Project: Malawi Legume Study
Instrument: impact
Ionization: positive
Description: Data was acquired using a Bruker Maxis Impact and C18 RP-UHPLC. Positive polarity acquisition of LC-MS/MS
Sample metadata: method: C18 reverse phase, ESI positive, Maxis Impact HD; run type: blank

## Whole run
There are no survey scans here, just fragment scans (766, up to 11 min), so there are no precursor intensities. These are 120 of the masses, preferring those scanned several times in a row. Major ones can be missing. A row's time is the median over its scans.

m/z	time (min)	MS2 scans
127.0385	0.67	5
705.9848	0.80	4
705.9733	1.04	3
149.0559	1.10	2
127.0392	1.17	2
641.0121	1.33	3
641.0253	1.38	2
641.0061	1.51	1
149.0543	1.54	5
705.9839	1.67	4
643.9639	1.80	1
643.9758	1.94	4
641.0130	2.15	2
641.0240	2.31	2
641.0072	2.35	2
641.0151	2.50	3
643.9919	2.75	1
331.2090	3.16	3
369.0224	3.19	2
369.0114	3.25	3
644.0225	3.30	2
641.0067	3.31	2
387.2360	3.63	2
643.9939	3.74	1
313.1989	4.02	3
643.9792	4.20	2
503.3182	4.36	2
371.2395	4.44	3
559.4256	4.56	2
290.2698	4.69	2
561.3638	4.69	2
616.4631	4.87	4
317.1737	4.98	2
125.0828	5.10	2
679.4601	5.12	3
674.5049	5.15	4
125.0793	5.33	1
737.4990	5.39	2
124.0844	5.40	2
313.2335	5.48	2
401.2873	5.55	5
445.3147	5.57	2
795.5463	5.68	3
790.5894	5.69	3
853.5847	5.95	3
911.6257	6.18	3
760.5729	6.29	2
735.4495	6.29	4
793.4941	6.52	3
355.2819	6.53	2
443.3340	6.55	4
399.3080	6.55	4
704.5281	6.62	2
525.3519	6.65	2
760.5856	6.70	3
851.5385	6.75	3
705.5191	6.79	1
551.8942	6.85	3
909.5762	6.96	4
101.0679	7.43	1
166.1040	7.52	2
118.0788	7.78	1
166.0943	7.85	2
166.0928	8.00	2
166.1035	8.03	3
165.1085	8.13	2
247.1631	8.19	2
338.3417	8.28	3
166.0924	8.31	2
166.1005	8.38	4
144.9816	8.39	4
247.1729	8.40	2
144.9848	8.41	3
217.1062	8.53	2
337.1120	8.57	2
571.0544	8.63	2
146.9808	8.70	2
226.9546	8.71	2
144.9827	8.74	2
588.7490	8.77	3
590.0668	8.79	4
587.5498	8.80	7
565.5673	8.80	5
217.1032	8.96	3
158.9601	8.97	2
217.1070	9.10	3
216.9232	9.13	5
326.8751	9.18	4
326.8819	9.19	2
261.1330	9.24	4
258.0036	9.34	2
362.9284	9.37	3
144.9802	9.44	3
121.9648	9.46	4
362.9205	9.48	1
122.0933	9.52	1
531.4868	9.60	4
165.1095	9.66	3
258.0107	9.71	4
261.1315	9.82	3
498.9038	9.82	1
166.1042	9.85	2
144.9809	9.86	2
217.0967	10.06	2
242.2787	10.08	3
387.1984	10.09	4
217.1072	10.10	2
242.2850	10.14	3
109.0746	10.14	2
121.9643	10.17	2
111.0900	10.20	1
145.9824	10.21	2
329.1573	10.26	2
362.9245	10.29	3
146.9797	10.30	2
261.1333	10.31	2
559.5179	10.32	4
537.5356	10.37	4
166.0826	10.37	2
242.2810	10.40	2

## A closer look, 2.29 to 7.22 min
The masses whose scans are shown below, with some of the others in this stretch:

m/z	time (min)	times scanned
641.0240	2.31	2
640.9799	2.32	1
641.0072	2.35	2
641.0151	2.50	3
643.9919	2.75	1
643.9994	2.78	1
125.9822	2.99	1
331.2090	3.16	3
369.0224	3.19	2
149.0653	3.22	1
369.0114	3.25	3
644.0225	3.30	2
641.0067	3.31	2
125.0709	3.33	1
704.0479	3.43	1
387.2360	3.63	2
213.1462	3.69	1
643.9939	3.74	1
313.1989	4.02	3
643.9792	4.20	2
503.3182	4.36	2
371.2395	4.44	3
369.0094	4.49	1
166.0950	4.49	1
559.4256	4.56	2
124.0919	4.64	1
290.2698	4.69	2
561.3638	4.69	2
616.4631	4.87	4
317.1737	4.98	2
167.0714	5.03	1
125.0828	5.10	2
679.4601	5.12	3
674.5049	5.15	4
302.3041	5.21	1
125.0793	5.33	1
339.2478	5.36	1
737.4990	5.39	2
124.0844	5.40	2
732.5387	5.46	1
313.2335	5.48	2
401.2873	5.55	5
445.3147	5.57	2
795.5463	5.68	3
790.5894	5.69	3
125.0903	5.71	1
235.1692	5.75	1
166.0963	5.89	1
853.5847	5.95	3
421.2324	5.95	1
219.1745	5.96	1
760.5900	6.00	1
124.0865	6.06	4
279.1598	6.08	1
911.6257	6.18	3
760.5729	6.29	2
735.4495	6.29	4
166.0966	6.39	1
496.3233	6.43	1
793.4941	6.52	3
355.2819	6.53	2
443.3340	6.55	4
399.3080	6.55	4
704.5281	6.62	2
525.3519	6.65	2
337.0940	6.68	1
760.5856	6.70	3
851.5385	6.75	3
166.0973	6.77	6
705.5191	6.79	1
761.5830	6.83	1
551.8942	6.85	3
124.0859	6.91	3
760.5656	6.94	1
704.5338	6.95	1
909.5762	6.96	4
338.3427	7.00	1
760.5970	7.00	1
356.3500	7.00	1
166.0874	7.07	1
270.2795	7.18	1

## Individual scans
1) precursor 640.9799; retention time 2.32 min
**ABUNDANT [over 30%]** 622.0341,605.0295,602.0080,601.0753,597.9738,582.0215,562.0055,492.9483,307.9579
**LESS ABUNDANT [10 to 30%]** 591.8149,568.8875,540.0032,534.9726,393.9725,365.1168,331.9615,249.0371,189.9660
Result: Mass differences fit HNCO to 597.9738.

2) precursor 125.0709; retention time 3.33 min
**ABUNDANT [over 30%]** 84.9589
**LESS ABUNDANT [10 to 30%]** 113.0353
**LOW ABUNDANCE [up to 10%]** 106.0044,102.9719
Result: Tentative composition C6H9N2O+.

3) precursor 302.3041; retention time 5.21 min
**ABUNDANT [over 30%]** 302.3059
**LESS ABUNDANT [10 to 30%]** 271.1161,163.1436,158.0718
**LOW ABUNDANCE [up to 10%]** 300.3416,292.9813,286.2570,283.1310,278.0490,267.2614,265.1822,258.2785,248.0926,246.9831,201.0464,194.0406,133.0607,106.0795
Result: Tentative composition C18H40NO2+. A better scan would help confirm this.

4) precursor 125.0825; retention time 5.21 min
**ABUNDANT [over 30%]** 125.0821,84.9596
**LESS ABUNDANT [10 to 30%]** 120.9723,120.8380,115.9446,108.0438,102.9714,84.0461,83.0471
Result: Tentative composition C5H9N4+. A better scan would help confirm this.

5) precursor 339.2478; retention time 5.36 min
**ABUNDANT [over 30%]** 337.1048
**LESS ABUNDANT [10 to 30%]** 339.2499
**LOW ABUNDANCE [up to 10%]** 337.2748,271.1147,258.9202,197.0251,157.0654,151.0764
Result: Tentative composition C18H36NaO4+. A better scan would help confirm this. Much of the strong signal is not assigned to this ion.

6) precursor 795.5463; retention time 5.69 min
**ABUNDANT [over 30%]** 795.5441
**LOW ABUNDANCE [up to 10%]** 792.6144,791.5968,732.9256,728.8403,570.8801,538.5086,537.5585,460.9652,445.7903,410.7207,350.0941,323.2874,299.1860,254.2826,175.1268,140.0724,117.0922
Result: Tentative composition C39H80NaO14+. This ion alone may not settle the call.

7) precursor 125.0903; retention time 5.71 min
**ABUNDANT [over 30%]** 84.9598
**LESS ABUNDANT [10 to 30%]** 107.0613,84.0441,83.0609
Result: Tentative composition C6H10N3+. The selected precursor is its M+1 isotope peak.

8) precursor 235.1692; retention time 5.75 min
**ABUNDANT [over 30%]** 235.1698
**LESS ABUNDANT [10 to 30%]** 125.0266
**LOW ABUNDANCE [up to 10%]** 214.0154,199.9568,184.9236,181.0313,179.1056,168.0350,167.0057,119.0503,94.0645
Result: The ion is C15H23O2+. A better scan would help confirm this.

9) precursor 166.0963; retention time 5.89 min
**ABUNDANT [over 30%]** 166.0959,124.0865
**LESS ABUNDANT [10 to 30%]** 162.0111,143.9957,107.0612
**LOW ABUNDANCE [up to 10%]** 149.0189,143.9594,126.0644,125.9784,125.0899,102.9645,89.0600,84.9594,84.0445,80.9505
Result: Mass differences fit C2H2O to 124.0865. Small ions: 89.0600 C4H9O2+, 84.0445 C4H6NO+.

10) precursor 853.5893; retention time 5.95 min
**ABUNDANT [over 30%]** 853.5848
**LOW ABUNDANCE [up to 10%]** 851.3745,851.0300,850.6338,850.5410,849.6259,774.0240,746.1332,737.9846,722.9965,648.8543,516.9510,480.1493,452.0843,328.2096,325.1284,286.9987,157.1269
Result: The ion is C42H86NaO15+. This ion alone may not settle the call.

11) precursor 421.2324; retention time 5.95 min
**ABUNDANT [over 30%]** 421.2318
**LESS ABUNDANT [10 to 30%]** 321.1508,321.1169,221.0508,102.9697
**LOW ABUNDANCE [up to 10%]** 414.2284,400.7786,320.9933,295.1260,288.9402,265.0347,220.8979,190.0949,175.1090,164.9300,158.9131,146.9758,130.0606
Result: Tentative composition C18H39NaO7P+.

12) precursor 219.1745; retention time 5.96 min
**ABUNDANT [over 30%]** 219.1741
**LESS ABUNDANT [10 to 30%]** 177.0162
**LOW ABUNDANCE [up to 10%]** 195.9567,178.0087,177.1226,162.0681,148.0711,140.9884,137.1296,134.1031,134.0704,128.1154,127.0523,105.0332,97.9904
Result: Tentative composition C15H23O+. A better scan would help confirm this.

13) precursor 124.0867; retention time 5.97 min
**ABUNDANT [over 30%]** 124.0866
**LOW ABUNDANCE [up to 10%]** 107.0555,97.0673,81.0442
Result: Likely formula C6H9N3 ([M+H]+, ion C6H10N3+).

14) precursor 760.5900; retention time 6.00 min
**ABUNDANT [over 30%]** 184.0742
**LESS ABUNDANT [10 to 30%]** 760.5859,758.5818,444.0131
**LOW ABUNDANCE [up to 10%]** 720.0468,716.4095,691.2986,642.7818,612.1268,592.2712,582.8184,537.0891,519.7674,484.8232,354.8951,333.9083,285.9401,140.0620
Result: Lipid: PC 34:1 (C42H82NO8P, [M+H]+). Only the total of carbons and double bonds is known.
Peak assignments: m/z 184.0742 C5H15NO4P+; m/z 760.5859 C42H83NO8P+ precursor

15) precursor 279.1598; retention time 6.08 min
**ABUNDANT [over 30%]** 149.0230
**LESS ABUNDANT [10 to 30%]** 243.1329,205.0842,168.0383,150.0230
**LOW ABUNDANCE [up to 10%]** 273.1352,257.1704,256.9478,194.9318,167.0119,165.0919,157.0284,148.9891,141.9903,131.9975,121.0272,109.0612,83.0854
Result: Likely formula C16H22O4 ([M+H]+, ion C16H23O4+). Likely class: Benzene and substituted derivatives.
Structure candidates for C16H22O4 [M+H]+, most likely first: Dibutyl phthalate, CCCCOC(=O)c1ccccc1C(=O)OCCCC, p=14%; Butyl isobutyl phthalate, CCCCOC(=O)c1ccccc1C(=O)OCC(C)C, p=4%; Diisobutyl phthalate, CC(C)COC(=O)c1ccccc1C(=O)OCC(C)C, p=4%; Octyl hydrogen phthalate, CCCCCCCCOC(=O)c1ccccc1C(=O)O, p=4%; something else, p=74%
Peak assignments: m/z 83.0854 C6H11+ (C10H12O4 lost); m/z 149.0230 C8H5O3+ (C8H18O lost); m/z 165.0919 C10H13O2+ (C6H10O2 lost)

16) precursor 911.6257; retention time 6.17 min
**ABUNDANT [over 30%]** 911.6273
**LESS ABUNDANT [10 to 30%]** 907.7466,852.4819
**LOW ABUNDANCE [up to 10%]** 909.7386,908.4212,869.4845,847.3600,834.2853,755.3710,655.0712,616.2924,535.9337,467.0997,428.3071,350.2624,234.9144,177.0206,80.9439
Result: Tentative composition C45H92NaO16+. This ion alone may not settle the call.

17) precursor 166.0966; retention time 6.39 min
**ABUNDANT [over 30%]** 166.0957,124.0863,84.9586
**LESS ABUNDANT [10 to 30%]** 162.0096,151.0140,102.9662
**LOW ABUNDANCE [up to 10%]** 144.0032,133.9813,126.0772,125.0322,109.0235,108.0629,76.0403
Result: Mass differences fit C2H2O to 124.0863.

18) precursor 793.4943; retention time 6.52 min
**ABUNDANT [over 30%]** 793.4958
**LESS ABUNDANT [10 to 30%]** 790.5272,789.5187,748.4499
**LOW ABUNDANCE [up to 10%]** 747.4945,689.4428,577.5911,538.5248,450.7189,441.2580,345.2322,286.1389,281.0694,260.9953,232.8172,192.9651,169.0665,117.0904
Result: Tentative composition C42H75NaO10P+. This ion alone may not settle the call.

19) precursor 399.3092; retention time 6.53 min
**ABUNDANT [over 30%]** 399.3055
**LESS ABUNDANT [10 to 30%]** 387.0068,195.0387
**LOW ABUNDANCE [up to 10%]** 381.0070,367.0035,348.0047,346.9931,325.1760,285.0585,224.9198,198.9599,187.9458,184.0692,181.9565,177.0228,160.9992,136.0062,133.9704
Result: Tentative composition C21H44NaO5+. This ion alone may not settle the call.

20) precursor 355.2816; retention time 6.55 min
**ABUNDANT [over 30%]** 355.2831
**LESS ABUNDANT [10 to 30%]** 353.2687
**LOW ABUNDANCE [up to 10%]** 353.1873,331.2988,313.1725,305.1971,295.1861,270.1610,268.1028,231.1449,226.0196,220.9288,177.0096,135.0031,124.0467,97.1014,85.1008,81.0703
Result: Tentative composition C21H39O4+. A better scan would help confirm this.

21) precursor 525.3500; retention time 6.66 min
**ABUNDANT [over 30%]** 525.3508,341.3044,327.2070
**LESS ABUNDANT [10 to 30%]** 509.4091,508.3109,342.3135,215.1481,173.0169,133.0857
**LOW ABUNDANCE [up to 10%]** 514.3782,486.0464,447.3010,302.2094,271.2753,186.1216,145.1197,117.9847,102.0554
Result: Mass differences fit C6H6 to 447.3010. Small ions: 102.0554 C4H8NO2+.

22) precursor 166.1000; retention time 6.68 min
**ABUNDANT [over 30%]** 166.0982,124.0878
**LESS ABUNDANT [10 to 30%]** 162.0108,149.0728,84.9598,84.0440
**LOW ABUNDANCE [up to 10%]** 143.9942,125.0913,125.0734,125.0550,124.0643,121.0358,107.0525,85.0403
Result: Mass differences fit NH3 to 149.0728. Small ions: 85.0403 C3H5N2O+.

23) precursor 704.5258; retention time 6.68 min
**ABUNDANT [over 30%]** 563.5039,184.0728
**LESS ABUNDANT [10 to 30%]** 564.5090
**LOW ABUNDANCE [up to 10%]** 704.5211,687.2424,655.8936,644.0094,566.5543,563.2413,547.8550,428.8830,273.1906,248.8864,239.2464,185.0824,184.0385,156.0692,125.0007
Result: The ion is C38H75NO8P+. Likely class: Glycerophospholipids.
Peak assignments: m/z 125.0007 C2H6O4P+; m/z 184.0728 C5H15NO4P+; m/z 185.0824 C9H13O4+; m/z 563.5039 C36H67O4+ (C2H8NO4P lost); m/z 564.5090 C32H71NO4P+ (C6H4O4 lost); m/z 704.5211 C38H75NO8P+ precursor

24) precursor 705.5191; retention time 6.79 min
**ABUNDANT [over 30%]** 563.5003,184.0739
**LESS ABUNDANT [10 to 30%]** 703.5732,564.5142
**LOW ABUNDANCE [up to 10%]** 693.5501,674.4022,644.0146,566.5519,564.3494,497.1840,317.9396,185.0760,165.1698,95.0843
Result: Tentative composition C37H74N2O8P+.
Peak assignments: m/z 184.0739 C5H15NO4P+; m/z 564.5142 C32H71NO4P+ (C5H3NO4 lost); m/z 566.5519 C36H72NO3+ (CH2NO5P lost)

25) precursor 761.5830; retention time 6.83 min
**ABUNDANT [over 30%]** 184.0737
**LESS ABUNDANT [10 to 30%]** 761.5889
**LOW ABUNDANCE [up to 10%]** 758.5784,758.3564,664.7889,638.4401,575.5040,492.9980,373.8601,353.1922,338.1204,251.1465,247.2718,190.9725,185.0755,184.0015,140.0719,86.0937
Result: A weak lead: PC 34:1, C42H82NO8P, [M+H]+. The selected precursor is its M+1 isotope peak.

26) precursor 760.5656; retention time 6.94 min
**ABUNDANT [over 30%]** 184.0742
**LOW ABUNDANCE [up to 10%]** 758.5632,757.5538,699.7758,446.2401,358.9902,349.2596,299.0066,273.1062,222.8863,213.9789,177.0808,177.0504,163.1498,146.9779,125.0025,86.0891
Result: Tentative composition C40H79N3O8P+.
Structure candidates for C40H79N3O8P [M+H]+, most likely first: CCCCCCCCCCCCCCCC(=O)OCC(COP(=O)(O)OCC[N+](C)(C)C)OC(=O)CCCCCCCCCCC1(CCCC)N=N1, p=13%; CCCCCCCCCCCCCC(=O)OCC(COP(=O)(O)OCC[N+](C)(C)C)OC(=O)CCCCC1(CCCCCCCCCCCC)N=N1, p=6%; CCCCCCCCCCCCCCCC(=O)OCC(COP(=O)(O)OCC[N+](C)(C)C)OC(=O)CCCCC1(CCCCCCCCCC)N=N1, p=5%; CCCCCCCCCCCCCC(=O)OCC(COP(=O)(O)OCC[N+](C)(C)C)OC(=O)CCCCCCCCCCCCC1(CCCC)N=N1, p=5%; something else, p=71%
Peak assignments: m/z 184.0742 C5H15NO4P+

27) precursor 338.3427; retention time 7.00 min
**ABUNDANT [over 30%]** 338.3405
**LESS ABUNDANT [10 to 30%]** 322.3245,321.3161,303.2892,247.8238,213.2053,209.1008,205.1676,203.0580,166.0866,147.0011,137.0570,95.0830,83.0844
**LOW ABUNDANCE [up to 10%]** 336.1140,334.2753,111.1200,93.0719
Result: Tentative composition C22H44NO+.

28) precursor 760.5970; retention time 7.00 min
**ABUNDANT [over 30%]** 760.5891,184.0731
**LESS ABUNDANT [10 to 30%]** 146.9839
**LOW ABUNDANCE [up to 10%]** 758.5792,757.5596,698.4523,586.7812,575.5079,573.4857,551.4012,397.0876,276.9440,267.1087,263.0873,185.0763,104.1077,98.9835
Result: A weak lead: SM 36:3;O3, C41H79N2O7P, [M+NH4]+.
Peak assignments: m/z 146.9839 C4H4O4P+; m/z 760.5891 C41H83N3O7P+ precursor

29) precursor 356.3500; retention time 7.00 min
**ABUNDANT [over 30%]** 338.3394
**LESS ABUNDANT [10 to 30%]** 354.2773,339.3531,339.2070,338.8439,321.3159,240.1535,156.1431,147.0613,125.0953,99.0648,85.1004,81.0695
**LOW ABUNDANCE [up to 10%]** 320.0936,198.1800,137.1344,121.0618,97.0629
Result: Likely formula C22H45NO2 ([M+H]+, ion C22H46NO2+). A better scan would help confirm this.
Peak assignments: m/z 81.0695 C6H9+; m/z 85.1004 C6H13+; m/z 125.0953 C8H13O+; m/z 321.3159 C22H41O+ (H2O + NH3 lost); m/z 338.3394 C22H44NO+ (H2O lost)

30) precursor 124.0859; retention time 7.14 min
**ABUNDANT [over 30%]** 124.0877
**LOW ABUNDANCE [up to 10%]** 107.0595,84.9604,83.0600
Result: The ion is C6H10N3+.
Peak assignments: m/z 83.0600 C4H7N2+ (C2H3N lost); m/z 107.0595 C6H7N2+ (NH3 lost); m/z 124.0877 C6H10N3+ precursor

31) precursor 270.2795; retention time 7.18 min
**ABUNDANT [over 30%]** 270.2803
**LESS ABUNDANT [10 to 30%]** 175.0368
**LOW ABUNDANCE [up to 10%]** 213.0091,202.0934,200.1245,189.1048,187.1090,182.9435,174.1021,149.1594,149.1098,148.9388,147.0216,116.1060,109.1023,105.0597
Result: Tentative composition C17H36NO+. A better scan would help confirm this.

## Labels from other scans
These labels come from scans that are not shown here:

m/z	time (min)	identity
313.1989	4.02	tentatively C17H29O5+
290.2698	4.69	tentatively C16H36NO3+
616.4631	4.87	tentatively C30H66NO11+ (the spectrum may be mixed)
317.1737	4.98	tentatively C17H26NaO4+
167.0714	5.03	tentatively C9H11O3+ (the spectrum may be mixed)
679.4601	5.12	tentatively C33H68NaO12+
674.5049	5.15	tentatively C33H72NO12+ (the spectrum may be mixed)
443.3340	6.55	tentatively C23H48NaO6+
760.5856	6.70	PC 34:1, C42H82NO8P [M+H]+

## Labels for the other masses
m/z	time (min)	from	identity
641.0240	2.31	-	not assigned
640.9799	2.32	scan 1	not assigned
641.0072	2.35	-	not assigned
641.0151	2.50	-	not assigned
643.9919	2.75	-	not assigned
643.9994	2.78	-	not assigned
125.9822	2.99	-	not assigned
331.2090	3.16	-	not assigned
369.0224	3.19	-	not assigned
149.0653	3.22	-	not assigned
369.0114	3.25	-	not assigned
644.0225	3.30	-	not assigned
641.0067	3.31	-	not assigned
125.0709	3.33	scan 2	tentatively C6H9N2O+
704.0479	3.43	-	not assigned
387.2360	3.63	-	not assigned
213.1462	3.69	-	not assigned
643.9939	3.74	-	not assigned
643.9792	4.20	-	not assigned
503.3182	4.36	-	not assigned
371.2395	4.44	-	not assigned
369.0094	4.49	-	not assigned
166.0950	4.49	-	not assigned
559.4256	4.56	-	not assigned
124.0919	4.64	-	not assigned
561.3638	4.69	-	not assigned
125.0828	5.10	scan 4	tentatively C5H9N4+
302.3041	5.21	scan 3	tentatively C18H40NO2+
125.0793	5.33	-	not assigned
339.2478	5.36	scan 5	tentatively C18H36NaO4+ (the spectrum may be mixed)
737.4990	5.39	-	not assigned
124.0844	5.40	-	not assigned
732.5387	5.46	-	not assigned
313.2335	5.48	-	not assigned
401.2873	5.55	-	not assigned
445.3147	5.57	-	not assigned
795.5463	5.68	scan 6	tentatively C39H80NaO14+
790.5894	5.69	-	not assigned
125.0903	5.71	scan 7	perhaps an isotope peak of C6H10N3+
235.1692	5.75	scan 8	probably C15H23O2+
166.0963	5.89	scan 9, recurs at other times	not assigned (perhaps background, or a peak's tail)
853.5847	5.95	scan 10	probably C42H86NaO15+
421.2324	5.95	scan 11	tentatively C18H39NaO7P+
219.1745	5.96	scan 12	tentatively C15H23O+
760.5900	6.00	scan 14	PC 34:1, C42H82NO8P [M+H]+
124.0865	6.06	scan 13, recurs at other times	probably C6H9N3 [M+H]+ (perhaps background, or a peak's tail)
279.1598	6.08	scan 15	probably C16H22O4 [M+H]+
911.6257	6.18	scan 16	tentatively C45H92NaO16+
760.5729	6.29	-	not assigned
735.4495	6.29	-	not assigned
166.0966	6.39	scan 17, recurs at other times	not assigned (perhaps background, or a peak's tail)
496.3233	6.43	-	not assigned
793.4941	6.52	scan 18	tentatively C42H75NaO10P+
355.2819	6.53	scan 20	tentatively C21H39O4+
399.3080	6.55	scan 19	tentatively C21H44NaO5+
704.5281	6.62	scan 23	C38H75NO8P+
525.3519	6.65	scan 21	not assigned
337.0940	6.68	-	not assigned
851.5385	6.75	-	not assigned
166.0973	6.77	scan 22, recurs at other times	not assigned (perhaps background, or a peak's tail)
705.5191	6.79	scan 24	tentatively C37H74N2O8P+
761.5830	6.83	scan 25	perhaps an isotope peak of C42H83NO8P+
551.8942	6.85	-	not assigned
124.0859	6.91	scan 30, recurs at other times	C6H10N3+ (perhaps background, or a peak's tail)
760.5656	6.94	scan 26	tentatively C40H79N3O8P+
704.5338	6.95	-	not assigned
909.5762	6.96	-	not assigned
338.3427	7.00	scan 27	tentatively C22H44NO+
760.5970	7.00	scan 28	tentatively SM 36:3;O3, C41H79N2O7P [M+NH4]+
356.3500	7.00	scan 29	probably C22H45NO2 [M+H]+
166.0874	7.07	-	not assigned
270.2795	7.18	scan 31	tentatively C17H36NO+